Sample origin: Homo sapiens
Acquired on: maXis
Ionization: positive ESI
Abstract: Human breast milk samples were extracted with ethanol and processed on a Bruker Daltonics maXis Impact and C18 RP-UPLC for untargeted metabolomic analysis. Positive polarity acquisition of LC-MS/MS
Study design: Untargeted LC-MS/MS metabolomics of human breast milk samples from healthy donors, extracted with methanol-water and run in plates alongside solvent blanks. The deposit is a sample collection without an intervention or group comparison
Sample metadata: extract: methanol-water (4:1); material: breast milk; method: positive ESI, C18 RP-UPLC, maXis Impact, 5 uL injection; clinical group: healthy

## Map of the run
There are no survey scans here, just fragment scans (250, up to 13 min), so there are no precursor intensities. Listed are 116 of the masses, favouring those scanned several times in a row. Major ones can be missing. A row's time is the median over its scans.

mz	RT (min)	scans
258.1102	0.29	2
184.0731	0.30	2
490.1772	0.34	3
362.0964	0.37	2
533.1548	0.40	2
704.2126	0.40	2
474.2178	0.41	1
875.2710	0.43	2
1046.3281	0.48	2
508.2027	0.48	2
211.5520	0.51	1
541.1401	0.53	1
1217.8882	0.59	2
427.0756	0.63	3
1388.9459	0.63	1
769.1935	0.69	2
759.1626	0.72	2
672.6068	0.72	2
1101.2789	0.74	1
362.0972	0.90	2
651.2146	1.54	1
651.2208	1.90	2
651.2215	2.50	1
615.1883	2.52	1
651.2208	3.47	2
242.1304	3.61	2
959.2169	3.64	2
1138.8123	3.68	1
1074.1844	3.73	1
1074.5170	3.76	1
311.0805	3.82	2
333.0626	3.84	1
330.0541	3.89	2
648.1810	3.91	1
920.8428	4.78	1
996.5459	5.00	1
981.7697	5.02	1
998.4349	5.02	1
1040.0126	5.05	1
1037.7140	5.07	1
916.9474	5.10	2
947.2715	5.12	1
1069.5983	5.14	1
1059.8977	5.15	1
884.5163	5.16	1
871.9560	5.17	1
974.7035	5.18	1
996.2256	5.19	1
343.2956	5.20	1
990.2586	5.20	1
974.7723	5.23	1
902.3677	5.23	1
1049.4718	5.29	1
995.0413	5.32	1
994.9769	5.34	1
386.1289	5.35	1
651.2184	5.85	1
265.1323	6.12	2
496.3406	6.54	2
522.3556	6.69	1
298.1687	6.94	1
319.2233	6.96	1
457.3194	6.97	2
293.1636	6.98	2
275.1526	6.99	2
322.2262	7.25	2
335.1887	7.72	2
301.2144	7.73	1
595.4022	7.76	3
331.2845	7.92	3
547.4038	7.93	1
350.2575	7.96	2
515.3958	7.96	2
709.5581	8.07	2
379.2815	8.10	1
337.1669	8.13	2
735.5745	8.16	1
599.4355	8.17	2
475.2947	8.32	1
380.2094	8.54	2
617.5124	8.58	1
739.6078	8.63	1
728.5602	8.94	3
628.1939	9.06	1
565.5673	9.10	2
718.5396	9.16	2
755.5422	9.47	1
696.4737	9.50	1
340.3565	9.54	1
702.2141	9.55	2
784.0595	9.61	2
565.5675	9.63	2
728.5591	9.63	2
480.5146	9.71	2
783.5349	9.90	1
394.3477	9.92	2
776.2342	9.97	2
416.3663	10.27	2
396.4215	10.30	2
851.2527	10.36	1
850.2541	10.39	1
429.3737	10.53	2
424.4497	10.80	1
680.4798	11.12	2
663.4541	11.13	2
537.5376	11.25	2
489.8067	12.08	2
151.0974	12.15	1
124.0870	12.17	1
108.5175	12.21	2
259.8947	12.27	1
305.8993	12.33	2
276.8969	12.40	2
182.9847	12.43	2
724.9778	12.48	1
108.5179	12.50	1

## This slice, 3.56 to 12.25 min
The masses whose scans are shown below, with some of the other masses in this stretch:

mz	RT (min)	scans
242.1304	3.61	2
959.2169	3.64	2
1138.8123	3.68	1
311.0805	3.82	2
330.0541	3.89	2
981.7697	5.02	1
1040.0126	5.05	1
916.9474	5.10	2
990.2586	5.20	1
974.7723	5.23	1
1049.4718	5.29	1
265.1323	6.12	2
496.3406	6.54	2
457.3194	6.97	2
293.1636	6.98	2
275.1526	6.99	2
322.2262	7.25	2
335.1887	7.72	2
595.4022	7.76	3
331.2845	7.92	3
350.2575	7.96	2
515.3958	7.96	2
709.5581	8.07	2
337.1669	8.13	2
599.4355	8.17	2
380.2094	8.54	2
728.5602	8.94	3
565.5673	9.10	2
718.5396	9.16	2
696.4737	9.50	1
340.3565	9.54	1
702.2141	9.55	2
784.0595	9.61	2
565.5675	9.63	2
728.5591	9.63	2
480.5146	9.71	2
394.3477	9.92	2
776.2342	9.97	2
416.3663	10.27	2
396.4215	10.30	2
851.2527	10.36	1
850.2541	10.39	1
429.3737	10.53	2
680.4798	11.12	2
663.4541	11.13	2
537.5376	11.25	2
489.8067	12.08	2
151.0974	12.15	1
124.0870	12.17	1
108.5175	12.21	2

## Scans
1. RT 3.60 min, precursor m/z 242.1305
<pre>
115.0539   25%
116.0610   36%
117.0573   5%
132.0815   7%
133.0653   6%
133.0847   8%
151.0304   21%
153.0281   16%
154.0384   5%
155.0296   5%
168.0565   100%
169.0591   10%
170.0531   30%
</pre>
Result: Small ions: 132.0815 C9H10N+. No formula scored well. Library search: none.

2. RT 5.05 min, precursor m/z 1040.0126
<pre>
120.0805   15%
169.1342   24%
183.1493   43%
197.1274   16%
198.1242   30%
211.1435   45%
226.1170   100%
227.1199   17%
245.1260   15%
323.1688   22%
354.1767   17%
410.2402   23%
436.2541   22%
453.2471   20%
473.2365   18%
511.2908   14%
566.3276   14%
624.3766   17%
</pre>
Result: Small ions: 169.1342 C9H17N2O+, 120.0805 C8H10N+. No formula scored well. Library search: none.

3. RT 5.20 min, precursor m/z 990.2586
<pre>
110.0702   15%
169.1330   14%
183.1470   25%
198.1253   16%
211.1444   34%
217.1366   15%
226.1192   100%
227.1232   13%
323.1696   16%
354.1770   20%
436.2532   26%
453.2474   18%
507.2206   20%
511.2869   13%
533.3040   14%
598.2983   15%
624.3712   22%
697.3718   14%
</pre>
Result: No formula scored well. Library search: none.

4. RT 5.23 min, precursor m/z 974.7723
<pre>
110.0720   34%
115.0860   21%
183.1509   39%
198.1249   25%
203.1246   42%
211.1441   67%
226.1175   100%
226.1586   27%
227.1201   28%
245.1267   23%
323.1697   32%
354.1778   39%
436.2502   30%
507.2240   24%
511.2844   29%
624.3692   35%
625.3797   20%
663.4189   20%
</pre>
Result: Small ions: 115.0860 C5H11N2O+. No formula scored well. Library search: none.

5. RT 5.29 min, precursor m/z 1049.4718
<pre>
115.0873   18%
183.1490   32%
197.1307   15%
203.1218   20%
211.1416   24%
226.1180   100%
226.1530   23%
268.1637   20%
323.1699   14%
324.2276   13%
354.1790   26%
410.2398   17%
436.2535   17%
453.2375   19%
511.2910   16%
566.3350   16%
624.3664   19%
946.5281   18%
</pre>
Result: Small ions: 115.0873 C5H11N2O+. No formula scored well. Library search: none.

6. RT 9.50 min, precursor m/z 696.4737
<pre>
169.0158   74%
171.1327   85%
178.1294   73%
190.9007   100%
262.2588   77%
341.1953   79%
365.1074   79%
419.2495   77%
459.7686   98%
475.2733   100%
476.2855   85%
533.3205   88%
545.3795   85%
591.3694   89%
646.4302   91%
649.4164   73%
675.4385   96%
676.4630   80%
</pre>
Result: Best ion formula, uncertain: C37H72KNO6P+. Another ion of the same compound would help confirm this.

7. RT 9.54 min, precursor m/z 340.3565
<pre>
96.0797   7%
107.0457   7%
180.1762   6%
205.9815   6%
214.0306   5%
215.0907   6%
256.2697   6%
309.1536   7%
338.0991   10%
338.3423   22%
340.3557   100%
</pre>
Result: Best ion formula, uncertain: C22H46NO+. A better scan would help confirm this.

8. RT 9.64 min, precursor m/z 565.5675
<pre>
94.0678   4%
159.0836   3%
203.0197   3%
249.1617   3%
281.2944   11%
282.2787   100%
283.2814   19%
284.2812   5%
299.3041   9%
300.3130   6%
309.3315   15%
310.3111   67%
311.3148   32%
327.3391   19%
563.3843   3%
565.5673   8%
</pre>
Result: [M+H]+ of C36H72N2O2; probably N-[2-(hexadecanoylamino)ethyl]octadecanamide, CCCCCCCCCCCCCCCCCC(=O)NCCNC(=O)CCCCCCCCCCCCCCC or a near isomer. Estimated probability 0.73.
Peak assignments:
m/z 281.2944 C18H37N2+
m/z 282.2787 C18H36NO+
m/z 299.3041 C18H39N2O+
m/z 310.3111 C20H40NO+
m/z 565.5673 C36H73N2O2+ precursor

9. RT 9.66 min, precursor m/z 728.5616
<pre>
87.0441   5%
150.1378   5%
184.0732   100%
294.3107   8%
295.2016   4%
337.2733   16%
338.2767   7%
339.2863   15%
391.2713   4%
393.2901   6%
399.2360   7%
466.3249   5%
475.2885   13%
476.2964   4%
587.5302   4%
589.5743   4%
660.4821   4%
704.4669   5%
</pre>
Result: Composition C41H79NO7P+; not identified further. Estimated probability 0.96. Class: Glycerophospholipids. A better scan would help confirm this.
Peak assignments:
m/z 87.0441 C4H7O2+
m/z 184.0732 C5H15NO4P+
m/z 337.2733 C21H37O3+

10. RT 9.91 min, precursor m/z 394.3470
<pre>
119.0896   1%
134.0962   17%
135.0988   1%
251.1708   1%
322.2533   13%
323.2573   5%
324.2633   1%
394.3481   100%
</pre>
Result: [M+H]+ of C28H43N, probably DODPA, CC(C)(C)CC(C)(C)c1ccc(Nc2ccc(C(C)(C)CC(C)(C)C)cc2)cc1. Estimated probability 0.70.
Peak assignments:
m/z 134.0962 C9H12N+
m/z 322.2533 C23H32N+ from *C(C)(C)c1ccc(Nc2ccc(C(C)(C)CC(C)(C)C)cc2)cc1
m/z 394.3481 C28H44N+ precursor
Candidates for C28H43N [M+H]+, with the chance of each:
DODPA, CC(C)(C)CC(C)(C)c1ccc(Nc2ccc(C(C)(C)CC(C)(C)C)cc2)cc1 (70%)
CCCCCC(C)(C)c1ccc(Nc2ccc(C(C)(C)CCCCC)cc2)cc1 (12%)
CCC(C)(C)C(C)(C)c1ccc(Nc2ccc(C(C)(C)C(C)(C)CC)cc2)cc1 (4%)
none of these (14%)

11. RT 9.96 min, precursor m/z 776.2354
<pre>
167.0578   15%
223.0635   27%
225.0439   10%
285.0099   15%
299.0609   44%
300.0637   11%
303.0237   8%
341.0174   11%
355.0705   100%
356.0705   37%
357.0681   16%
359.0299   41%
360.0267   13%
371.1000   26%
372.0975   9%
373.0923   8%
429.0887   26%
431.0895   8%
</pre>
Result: Likely siloxane background ion. Estimated probability 0.95.

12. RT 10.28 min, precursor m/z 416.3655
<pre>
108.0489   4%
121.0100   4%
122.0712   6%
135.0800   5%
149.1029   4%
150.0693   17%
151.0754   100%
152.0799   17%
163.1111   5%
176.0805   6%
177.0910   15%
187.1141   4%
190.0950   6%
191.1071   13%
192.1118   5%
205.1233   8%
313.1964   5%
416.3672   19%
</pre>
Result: Small ions: 122.0712 C6H8N3+. Ranked ion formulas (unconfirmed): C24H51NO2P+, score 0.15. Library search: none.

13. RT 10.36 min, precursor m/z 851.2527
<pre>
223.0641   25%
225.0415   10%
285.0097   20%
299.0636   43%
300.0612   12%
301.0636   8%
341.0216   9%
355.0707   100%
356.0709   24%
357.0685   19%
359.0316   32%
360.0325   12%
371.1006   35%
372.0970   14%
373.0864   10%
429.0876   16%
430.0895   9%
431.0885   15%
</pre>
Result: Likely siloxane background ion. Estimated probability 0.95.

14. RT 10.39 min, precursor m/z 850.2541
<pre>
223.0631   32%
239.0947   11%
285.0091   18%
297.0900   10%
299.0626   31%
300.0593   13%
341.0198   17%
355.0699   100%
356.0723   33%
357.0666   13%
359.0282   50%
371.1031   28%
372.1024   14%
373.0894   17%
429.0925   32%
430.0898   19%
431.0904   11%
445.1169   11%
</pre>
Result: Likely siloxane background ion. Estimated probability 0.95.

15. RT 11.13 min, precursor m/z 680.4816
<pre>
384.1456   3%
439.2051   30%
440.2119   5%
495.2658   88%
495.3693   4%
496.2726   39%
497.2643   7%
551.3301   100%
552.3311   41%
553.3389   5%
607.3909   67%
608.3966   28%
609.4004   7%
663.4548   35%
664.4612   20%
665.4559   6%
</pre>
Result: [M+NH4]+ of C42H63O4P, probably Tris(2,4-di-tert-butylphenyl)phosphate, CC(C)(C)c1ccc(OP(=O)(Oc2ccc(C(C)(C)C)cc2C(C)(C)C)Oc2ccc(C(C)(C)C)cc2C(C)(C)C)c(C(C)(C)C)c1. Estimated probability 0.80.
Peak assignments:
m/z 439.2051 C26H32O4P+
m/z 495.2658 C30H40O4P+
m/z 496.2726 C30H41O4P+•
m/z 551.3301 C34H48O4P+
m/z 607.3909 C38H56O4P+
m/z 663.4548 C42H64O4P+
m/z 664.4612 C42H65O4P+•
Candidates for C42H63O4P [M+NH4]+, with the chance of each:
Tris(2,4-di-tert-butylphenyl)phosphate, CC(C)(C)c1ccc(OP(=O)(Oc2ccc(C(C)(C)C)cc2C(C)(C)C)Oc2ccc(C(C)(C)C)cc2C(C)(C)C)c(C(C)(C)C)c1 (80%)
none of these (20%)

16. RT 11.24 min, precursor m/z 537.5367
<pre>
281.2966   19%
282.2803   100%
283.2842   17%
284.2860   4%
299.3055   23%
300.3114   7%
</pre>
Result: [M+H]+ of C34H68N2O2; a weak lead is N-[2-(hexadecanoylamino)ethyl]hexadecanamide, CCCCCCCCCCCCCCCC(=O)NCCNC(=O)CCCCCCCCCCCCCCC or something close to it. A better scan would help confirm this. Estimated probability 0.68.
Peak assignments:
m/z 281.2966 C18H37N2+
m/z 282.2803 C18H36NO+
m/z 299.3055 C18H39N2O+

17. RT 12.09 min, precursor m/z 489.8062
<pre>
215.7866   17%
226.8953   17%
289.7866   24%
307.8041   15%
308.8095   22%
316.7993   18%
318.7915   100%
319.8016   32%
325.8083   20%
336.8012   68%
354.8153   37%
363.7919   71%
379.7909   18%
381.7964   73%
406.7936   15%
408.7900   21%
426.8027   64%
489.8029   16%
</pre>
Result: Likely inorganic or metal-containing ion. Estimated probability 0.80.

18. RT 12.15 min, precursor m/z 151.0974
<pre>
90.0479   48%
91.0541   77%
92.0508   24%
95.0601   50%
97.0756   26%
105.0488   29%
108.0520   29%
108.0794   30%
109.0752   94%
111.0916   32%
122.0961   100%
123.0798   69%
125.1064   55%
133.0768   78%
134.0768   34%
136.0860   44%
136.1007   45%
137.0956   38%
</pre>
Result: Best ion formula, uncertain: C6H15O4+. A better scan would help confirm this. Much of the strong signal is not assigned to this ion.

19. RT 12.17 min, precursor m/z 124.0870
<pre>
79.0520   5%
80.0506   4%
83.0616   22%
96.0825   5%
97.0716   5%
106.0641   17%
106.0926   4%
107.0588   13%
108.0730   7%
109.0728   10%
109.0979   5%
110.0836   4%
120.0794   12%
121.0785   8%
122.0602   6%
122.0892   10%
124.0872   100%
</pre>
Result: Composition C6H10N3+; not identified further. A better scan would help confirm this.

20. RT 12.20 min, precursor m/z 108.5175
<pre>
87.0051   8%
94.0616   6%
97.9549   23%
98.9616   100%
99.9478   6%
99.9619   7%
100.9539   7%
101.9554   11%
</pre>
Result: Likely inorganic or metal-containing ion. Estimated probability 0.80.

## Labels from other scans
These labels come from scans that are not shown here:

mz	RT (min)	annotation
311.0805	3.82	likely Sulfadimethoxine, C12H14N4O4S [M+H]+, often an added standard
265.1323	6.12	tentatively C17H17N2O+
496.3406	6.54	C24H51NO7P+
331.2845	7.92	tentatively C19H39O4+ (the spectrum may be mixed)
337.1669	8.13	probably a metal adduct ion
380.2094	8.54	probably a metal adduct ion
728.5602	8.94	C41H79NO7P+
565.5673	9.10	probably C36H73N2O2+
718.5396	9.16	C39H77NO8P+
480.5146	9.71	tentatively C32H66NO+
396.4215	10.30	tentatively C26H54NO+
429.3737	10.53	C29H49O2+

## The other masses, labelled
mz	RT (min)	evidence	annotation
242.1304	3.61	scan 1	unlabelled
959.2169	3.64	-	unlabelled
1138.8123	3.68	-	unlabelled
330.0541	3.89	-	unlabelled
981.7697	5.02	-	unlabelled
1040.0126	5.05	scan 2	unlabelled
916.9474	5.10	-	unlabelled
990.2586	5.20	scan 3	unlabelled
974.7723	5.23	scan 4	unlabelled
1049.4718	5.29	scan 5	unlabelled
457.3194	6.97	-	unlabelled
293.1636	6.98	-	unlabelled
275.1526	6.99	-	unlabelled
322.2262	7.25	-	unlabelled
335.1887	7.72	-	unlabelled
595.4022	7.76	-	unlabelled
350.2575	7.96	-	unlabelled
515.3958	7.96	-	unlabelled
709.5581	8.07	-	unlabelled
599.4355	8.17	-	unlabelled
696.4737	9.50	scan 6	tentatively C37H72KNO6P+
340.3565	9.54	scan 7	tentatively C22H46NO+
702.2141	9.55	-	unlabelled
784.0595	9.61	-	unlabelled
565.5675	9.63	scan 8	likely N-[2-(hexadecanoylamino)ethyl]octadecanamide or an isomer, C36H72N2O2 [M+H]+, usually a lab contaminant
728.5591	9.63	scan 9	probably C41H79NO7P+
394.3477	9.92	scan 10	likely DODPA, C28H43N [M+H]+, usually a lab contaminant
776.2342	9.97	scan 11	probably a siloxane background ion
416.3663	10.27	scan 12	unlabelled
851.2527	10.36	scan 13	probably a siloxane background ion
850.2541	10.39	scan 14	probably a siloxane background ion
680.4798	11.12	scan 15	likely Tris(2,4-di-tert-butylphenyl)phosphate, C42H63O4P [M+NH4]+, usually a lab contaminant
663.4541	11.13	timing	probably [M+H]+ of the molecule that gives 680.4798 (likely Tris(2,4-di-tert-butylphenyl)phosphate), usually a lab contaminant
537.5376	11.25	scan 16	tentatively N-[2-(hexadecanoylamino)ethyl]hexadecanamide or an isomer, C34H68N2O2 [M+H]+, usually a lab contaminant
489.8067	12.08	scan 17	probably an inorganic or metal-containing ion
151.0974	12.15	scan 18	tentatively C6H15O4+ (the spectrum may be mixed)
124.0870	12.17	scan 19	probably C6H10N3+
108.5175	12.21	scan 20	probably an inorganic or metal-containing ion

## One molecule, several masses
- At 11.12 min, 2 masses probably come from one molecule, likely Tris(2,4-di-tert-butylphenyl)phosphate (C42H63O4P), usually a lab contaminant: 680.4798 [M+NH4]+ and 663.4541 [M+H]+.